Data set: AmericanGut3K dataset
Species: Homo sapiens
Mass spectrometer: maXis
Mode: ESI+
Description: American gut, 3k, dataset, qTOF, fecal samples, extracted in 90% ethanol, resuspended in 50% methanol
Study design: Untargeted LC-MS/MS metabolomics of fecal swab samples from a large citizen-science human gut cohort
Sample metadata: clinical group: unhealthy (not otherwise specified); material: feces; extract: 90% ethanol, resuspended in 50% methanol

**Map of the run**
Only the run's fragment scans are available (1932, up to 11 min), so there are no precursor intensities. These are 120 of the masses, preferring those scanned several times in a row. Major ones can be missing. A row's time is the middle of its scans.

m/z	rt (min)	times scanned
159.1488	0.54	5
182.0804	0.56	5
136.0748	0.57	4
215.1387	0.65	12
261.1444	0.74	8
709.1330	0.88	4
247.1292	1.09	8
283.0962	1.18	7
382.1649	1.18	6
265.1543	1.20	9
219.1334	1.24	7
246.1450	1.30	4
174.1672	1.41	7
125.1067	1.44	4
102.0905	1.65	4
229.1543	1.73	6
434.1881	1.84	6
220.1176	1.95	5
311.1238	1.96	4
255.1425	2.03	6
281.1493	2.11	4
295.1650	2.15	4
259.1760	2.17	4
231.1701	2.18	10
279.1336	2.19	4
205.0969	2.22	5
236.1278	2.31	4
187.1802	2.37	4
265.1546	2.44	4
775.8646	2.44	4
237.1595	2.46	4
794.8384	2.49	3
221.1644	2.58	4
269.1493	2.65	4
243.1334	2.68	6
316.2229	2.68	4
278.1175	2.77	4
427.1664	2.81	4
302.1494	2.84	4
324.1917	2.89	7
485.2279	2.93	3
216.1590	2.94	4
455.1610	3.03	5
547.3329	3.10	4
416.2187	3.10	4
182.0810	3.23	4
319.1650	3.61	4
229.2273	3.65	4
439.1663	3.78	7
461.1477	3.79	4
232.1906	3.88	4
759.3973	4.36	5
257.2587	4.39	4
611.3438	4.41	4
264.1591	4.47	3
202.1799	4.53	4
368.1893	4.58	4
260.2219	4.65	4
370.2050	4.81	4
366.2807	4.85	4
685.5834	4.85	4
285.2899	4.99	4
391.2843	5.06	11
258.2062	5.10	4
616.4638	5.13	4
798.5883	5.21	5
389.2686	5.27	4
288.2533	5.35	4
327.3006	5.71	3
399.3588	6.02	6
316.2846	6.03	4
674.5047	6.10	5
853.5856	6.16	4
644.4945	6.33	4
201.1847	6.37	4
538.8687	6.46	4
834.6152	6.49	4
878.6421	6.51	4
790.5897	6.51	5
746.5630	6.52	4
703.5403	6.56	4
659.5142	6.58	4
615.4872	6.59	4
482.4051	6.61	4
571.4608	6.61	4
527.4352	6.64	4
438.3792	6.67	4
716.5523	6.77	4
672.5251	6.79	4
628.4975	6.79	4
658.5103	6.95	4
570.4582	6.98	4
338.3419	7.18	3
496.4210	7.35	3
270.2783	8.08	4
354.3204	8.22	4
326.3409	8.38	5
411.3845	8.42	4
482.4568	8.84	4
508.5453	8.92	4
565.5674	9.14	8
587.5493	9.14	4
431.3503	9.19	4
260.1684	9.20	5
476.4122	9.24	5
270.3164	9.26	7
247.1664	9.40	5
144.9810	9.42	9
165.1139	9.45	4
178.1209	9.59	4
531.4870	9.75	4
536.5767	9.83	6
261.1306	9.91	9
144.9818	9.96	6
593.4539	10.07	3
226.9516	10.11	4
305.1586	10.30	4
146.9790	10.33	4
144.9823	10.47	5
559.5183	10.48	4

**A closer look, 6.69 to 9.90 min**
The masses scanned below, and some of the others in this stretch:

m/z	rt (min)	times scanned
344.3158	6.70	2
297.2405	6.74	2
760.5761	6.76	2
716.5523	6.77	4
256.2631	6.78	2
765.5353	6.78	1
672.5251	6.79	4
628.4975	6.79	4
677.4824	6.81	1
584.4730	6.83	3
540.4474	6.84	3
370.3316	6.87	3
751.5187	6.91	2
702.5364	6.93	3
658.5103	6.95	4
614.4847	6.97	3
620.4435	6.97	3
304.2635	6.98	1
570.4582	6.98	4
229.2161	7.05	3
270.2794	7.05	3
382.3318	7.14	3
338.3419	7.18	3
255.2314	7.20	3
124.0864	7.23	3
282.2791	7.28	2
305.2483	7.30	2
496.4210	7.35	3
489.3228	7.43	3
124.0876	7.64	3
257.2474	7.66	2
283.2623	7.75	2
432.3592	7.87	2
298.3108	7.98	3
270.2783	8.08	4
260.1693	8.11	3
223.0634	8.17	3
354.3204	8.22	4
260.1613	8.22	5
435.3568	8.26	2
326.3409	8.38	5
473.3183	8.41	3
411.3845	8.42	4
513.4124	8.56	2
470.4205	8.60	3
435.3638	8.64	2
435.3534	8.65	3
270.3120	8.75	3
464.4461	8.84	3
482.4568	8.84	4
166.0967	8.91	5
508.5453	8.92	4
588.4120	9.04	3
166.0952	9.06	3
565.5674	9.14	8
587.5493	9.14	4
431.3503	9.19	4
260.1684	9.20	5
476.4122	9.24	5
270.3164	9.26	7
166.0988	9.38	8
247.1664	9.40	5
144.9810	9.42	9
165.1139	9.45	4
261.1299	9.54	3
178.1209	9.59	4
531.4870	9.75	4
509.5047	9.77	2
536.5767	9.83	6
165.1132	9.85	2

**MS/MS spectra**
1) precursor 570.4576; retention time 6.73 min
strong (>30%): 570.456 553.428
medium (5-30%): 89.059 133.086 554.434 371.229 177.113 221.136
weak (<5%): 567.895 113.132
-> Likely formula C29H60O9 ([M+NH4]+, ion C29H64NO9+). Likely class: Organooxygen compounds.
Fragment ions: m/z 570.456 C29H64NO9+ precursor; m/z 553.428 C29H61O9+ loss of NH3; m/z 371.229 C16H35O9+; m/z 133.086 C6H13O3+; m/z 113.132 C8H17+; m/z 89.059 C4H9O2+
Ranked candidates for C29H60O9 [M+NH4]+: CCCCCCCCCCCCCOCCOCCOCCOCCOCCOCCOCCOCCO 33%; CC(C)CCCCCCCCCCOCCOCCOCCOCCOCCOCCOCCOCCO 7%; not listed 60%

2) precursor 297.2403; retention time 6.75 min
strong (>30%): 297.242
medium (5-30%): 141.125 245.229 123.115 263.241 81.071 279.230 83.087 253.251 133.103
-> Ion formula probably C18H33O3+. This scan alone may not settle the call.

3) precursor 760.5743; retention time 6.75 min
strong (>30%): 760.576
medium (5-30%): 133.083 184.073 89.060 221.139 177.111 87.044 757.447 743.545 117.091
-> Mass differences fit NH3 to 743.545. Low-mass fragments fit 117.091 C6H13O2+, 89.060 C4H9O2+, 87.044 C4H7O2+. No formula scored well. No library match.

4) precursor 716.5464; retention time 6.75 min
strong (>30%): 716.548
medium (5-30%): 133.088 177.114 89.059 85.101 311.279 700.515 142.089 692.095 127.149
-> Ion formula probably C36H78NO12+. This scan alone may not settle the call.
Fragment ions: m/z 716.548 C36H78NO12+ precursor; m/z 700.515 C35H74NO12+ loss of CH4; m/z 177.114 C11H15NO+•; m/z 89.059 C4H9O2+; m/z 85.101 C6H13+

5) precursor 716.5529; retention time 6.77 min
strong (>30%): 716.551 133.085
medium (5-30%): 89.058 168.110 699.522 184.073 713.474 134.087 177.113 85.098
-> Ion formula probably C36H78NO12+.

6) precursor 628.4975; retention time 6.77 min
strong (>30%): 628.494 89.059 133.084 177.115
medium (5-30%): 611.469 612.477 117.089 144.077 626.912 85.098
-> Ion formula probably C32H70NO10+.

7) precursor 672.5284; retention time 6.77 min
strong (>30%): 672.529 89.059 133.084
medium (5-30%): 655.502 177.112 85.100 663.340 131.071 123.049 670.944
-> Mass differences fit NH3 to 655.502. Low-mass fragments fit 89.059 C4H9O2+. No formula scored well. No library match.

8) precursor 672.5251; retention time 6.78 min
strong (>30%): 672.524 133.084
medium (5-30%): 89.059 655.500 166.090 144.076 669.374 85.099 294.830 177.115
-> Ion formula probably C34H74NO11+.

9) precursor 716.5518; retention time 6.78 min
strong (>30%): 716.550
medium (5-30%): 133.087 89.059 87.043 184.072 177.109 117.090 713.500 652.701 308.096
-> Low-mass fragments fit 89.059 C4H9O2+, 87.043 C4H7O2+. No formula scored well. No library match.

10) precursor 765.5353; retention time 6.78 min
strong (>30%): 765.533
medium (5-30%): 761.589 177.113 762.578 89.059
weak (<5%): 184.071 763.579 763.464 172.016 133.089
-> Low-mass fragments fit 89.059 C4H9O2+. No formula scored well. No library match.

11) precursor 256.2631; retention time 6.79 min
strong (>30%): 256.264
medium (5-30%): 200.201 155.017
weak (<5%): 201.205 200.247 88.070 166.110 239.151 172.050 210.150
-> Ion formula probably C16H34NO+. This scan alone may not settle the call.
Fragment ions: m/z 256.264 C16H34NO+ precursor; m/z 200.201 C12H26NO+ loss of C4H8

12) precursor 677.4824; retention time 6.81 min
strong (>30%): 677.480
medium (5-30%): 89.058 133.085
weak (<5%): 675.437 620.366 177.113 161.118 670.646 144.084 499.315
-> Ion formula probably C34H70NaO11+. Another ion of the same compound would help confirm this.

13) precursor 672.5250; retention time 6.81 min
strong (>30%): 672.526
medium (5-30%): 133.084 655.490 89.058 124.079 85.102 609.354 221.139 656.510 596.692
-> Ion formula probably C34H74NO11+.

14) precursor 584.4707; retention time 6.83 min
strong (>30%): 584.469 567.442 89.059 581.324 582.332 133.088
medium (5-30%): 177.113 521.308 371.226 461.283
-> Ion formula probably C30H66NO9+.

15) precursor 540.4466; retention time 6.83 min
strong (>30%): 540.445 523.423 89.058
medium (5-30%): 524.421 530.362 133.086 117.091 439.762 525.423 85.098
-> Ion formula probably C28H62NO8+. This scan alone may not settle the call.

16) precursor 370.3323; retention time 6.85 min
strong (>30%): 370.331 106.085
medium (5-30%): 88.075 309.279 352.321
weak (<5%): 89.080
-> [M+H]+ of C22H43NO3. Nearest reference: FA 18:1 amide of diethanolamine; the fit is partial. The chain is known only by its carbons and double bonds.
Fragment ions: m/z 370.331 C22H44NO3+ precursor; m/z 352.321 C22H42NO2+ loss of H2O; m/z 309.279 C20H37O2+ loss of C2H7NO; m/z 106.085 C4H12NO2+; m/z 88.075 C4H10NO+

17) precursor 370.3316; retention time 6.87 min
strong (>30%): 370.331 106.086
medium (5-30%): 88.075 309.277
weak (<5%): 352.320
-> Tentative: FA 18:1 amide of diethanolamine (C22H43NO3, [M+H]+). Double-bond position and branching are not determined.
Fragment ions: m/z 370.331 C22H44NO3+ precursor; m/z 352.320 C22H42NO2+ loss of H2O; m/z 309.277 C20H37O2+ loss of C2H7NO; m/z 106.086 C4H12NO2+; m/z 88.075 C4H10NO+

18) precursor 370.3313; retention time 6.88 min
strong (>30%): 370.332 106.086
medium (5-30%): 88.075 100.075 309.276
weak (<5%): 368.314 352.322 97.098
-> Tentative: FA 18:1 amide of diethanolamine (C22H43NO3, [M+H]+).
Fragment ions: m/z 370.332 C22H44NO3+ precursor; m/z 309.276 C20H37O2+ loss of C2H7NO; m/z 106.086 C4H12NO2+; m/z 88.075 C4H10NO+

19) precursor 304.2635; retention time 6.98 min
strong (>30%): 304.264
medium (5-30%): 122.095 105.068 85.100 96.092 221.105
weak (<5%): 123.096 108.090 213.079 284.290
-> The ion is C20H34NO+.

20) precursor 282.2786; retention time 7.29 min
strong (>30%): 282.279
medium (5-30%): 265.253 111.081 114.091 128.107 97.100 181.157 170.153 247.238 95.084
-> The ion is C18H36NO+.
Fragment ions: m/z 282.279 C18H36NO+ precursor; m/z 265.253 C18H33O+ loss of NH3; m/z 181.157 C12H21O+; m/z 170.153 C10H20NO+; m/z 128.107 C7H14NO+; m/z 114.091 C6H12NO+; m/z 111.081 C7H11O+; m/z 97.100 C7H13+

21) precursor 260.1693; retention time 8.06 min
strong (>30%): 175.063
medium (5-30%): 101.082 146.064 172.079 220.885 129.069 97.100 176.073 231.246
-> No formula scored well. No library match.

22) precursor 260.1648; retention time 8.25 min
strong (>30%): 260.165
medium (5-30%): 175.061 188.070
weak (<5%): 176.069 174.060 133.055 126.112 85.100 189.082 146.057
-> Likely formula C16H21NO2 ([M+H]+, ion C16H22NO2+).
Fragment ions: m/z 260.165 C16H22NO2+ precursor; m/z 188.070 C11H10NO2+ loss of C5H12; m/z 176.069 C10H10NO2+ loss of C6H12; m/z 175.061 C10H9NO2+•; m/z 85.100 C6H13+
Ranked candidates for C16H21NO2 [M+H]+: 2-heptyl-3-hydroxy-4(1H)-Quinolone, CCCCCCCc1nc2ccccc2c(O)c1O 40%; not listed 60%

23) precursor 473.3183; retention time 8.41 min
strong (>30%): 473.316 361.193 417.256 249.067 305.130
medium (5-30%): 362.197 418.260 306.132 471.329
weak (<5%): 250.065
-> Likely formula C29H45O3P ([M+H]+, ion C29H46O3P+).
Fragment ions: m/z 473.316 C29H46O3P+ precursor; m/z 417.256 C25H38O3P+ loss of C4H8; m/z 361.193 C21H30O3P+; m/z 305.130 C17H22O3P+; m/z 249.067 C13H14O3P+
Ranked candidates for C29H45O3P [M+H]+: CC(C)(C)c1ccc(OP(C)(=O)Oc2ccc(C(C)(C)C)cc2C(C)(C)C)c(C(C)(C)C)c1 25%; bis(2,4-ditert-butylphenyl) methyl phosphite, COP(Oc1ccc(C(C)(C)C)cc1C(C)(C)C)Oc1ccc(C(C)(C)C)cc1C(C)(C)C 14%; Cc1cc(C(C)(C)C)c(OP(O)Oc2ccc(C(C)(C)C)cc2C(C)(C)C)c(C(C)(C)C)c1 11%; not listed 50%

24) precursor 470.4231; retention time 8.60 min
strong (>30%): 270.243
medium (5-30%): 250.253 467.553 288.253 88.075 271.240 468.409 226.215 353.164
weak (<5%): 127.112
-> The ion is C28H56NO4+. This scan alone may not settle the call.
Fragment ions: m/z 288.253 C16H34NO3+; m/z 270.243 C16H32NO2+; m/z 250.253 C17H32N+; m/z 226.215 C14H28NO+; m/z 127.112 C8H15O+; m/z 88.075 C4H10NO+

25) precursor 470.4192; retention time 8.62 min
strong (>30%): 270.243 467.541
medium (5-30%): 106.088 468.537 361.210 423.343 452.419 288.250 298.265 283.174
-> The ion is C28H56NO4+.
Fragment ions: m/z 270.243 C16H32NO2+

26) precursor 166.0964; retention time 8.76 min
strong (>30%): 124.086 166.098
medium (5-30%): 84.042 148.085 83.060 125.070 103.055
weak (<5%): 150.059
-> Likely formula C8H11N3O ([M+H]+, ion C8H12N3O+).
Fragment ions: m/z 166.098 C8H12N3O+ precursor; m/z 125.070 C6H9N2O+ loss of C2H3N; m/z 124.086 C6H10N3+ loss of C2H2O; m/z 83.060 C4H7N2+ loss of C4H5NO
Ranked candidates for C8H11N3O [M+H]+: N-(4,6-dimethylpyrimidin-2-yl)acetamide, CC(=O)Nc1nc(C)cc(C)n1 5%; N-(2,5-dimethylpyrimidin-4-yl)acetamide, CC(=O)Nc1nc(C)ncc1C (in silico) 5%; not listed 90%

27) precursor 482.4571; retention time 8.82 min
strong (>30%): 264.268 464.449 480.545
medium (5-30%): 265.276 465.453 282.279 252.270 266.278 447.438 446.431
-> Fragments are those of a ceramide. Mass fits Cer 18:1;O2/12:0, C30H59NO3, as [M+H]+. Double-bond positions are not determined.
Fragment ions: m/z 282.279 C18H36NO+; m/z 264.268 C18H34N+

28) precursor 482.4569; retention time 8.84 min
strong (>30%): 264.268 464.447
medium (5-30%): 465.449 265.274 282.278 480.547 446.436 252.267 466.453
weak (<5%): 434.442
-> Level 3: Cer 18:1;O2/12:0 | C30H59NO3 | [M+H]+.
Fragment ions: m/z 464.447 C30H58NO2+ loss of H2O; m/z 446.436 C30H56NO+ loss of 2 H2O; m/z 282.278 C18H36NO+; m/z 264.268 C18H34N+; m/z 252.267 C17H34N+

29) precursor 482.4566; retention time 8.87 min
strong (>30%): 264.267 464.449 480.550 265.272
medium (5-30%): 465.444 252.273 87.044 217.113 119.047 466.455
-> Level 3: Cer 18:1;O2/12:0 | C30H59NO3 | [M+H]+.
Fragment ions: m/z 264.267 C18H34N+; m/z 87.044 C4H7O2+

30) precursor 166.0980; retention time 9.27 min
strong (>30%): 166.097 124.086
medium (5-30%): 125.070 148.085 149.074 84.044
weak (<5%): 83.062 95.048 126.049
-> Likely formula C8H11N3O ([M+H]+, ion C8H12N3O+).
Fragment ions: m/z 166.097 C8H12N3O+ precursor; m/z 125.070 C6H9N2O+ loss of C2H3N; m/z 124.086 C6H10N3+ loss of C2H2O; m/z 84.044 C4H6NO+ loss of C4H6N2
Ranked candidates for C8H11N3O [M+H]+: N-(4,6-dimethylpyrimidin-2-yl)acetamide, CC(=O)Nc1nc(C)cc(C)n1 5%; N-(2,5-dimethylpyrimidin-4-yl)acetamide, CC(=O)Nc1nc(C)ncc1C (in silico) 5%; not listed 90%

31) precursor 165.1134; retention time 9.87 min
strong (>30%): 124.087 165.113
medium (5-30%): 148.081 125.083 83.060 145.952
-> The ion is C8H13N4+.
Fragment ions: m/z 165.113 C8H13N4+ precursor; m/z 124.087 C6H10N3+ loss of C2H3N; m/z 83.060 C4H7N2+ loss of C4H6N2

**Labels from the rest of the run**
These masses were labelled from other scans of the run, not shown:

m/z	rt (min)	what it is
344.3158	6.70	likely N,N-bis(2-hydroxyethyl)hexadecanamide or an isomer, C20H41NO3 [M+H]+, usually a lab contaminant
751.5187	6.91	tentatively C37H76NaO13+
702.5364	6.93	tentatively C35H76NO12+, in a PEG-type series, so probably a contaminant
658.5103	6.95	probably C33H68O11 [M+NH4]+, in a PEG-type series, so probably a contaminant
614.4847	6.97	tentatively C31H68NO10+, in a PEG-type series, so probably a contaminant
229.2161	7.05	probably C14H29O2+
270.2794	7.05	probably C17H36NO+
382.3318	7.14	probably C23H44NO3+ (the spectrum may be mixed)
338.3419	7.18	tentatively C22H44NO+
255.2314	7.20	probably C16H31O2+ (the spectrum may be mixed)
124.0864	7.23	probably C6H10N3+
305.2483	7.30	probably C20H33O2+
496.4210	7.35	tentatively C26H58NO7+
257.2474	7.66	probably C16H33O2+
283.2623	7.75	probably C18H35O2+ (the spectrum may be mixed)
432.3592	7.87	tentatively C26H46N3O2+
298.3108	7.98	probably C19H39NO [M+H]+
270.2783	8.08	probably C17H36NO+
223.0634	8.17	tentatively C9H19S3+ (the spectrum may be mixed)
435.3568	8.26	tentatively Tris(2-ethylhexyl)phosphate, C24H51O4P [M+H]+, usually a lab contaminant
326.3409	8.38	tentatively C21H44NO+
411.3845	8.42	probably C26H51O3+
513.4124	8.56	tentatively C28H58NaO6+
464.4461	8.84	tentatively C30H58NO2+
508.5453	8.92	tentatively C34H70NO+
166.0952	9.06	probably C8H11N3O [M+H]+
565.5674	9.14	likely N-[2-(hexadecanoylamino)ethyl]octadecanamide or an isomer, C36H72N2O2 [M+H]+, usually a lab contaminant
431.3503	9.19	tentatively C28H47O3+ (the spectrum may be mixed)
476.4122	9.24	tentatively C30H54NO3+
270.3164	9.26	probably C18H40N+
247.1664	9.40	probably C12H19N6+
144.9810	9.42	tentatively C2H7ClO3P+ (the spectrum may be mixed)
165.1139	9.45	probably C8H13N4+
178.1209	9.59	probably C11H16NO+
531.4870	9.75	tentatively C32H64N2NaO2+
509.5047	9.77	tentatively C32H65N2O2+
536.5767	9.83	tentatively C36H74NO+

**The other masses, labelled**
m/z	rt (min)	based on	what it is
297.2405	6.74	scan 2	tentatively C18H33O3+
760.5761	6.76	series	likely an ethoxylated polymer, in a series with steps of C2H4O
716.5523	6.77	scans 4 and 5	tentatively C36H78NO12+, in a PEG-type series, so probably a contaminant
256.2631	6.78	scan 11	tentatively C16H34NO+
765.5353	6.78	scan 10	unlabelled
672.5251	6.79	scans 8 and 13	tentatively C34H74NO11+, in a PEG-type series, so probably a contaminant
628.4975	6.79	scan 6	tentatively C32H70NO10+, in a PEG-type series, so probably a contaminant
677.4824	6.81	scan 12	tentatively C34H70NaO11+
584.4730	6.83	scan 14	tentatively C30H66NO9+, in a PEG-type series, so probably a contaminant
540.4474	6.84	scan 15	tentatively C28H62NO8+, in a PEG-type series, so probably a contaminant
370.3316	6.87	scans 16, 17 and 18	tentatively FA 18:1 amide of diethanolamine or an isomer, C22H43NO3 [M+H]+, usually a lab contaminant
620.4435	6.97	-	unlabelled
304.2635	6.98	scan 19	probably C20H34NO+
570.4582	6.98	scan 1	probably C29H60O9 [M+NH4]+, in a PEG-type series, so probably a contaminant
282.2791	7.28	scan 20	C18H36NO+
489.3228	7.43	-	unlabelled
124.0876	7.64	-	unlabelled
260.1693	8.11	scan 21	unlabelled
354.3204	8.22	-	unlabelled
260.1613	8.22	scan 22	probably C16H21NO2 [M+H]+
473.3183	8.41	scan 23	probably C29H45O3P [M+H]+
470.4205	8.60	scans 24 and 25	probably C28H56NO4+
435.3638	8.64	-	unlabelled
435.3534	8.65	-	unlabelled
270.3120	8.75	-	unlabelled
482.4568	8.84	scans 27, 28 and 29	Cer 18:1;O2/12:0, C30H59NO3 [M+H]+
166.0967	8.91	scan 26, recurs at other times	probably C8H11N3O [M+H]+ (perhaps background, or a peak's tail)
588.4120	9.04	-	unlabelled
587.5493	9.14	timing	probably [M+Na]+ of the molecule that gives 565.5674 (likely N-[2-(hexadecanoylamino)ethyl]octadecanamide or an isomer), usually a lab contaminant
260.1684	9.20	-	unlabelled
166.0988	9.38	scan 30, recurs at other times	probably C8H11N3O [M+H]+ (perhaps background, or a peak's tail)
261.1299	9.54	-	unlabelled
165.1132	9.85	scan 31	C8H13N4+

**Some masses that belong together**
- At 9.14 min, 2 masses probably come from one molecule, likely N-[2-(hexadecanoylamino)ethyl]octadecanamide or an isomer (C36H72N2O2), usually a lab contaminant: 565.5674 [M+H]+ and 587.5493 [M+Na]+.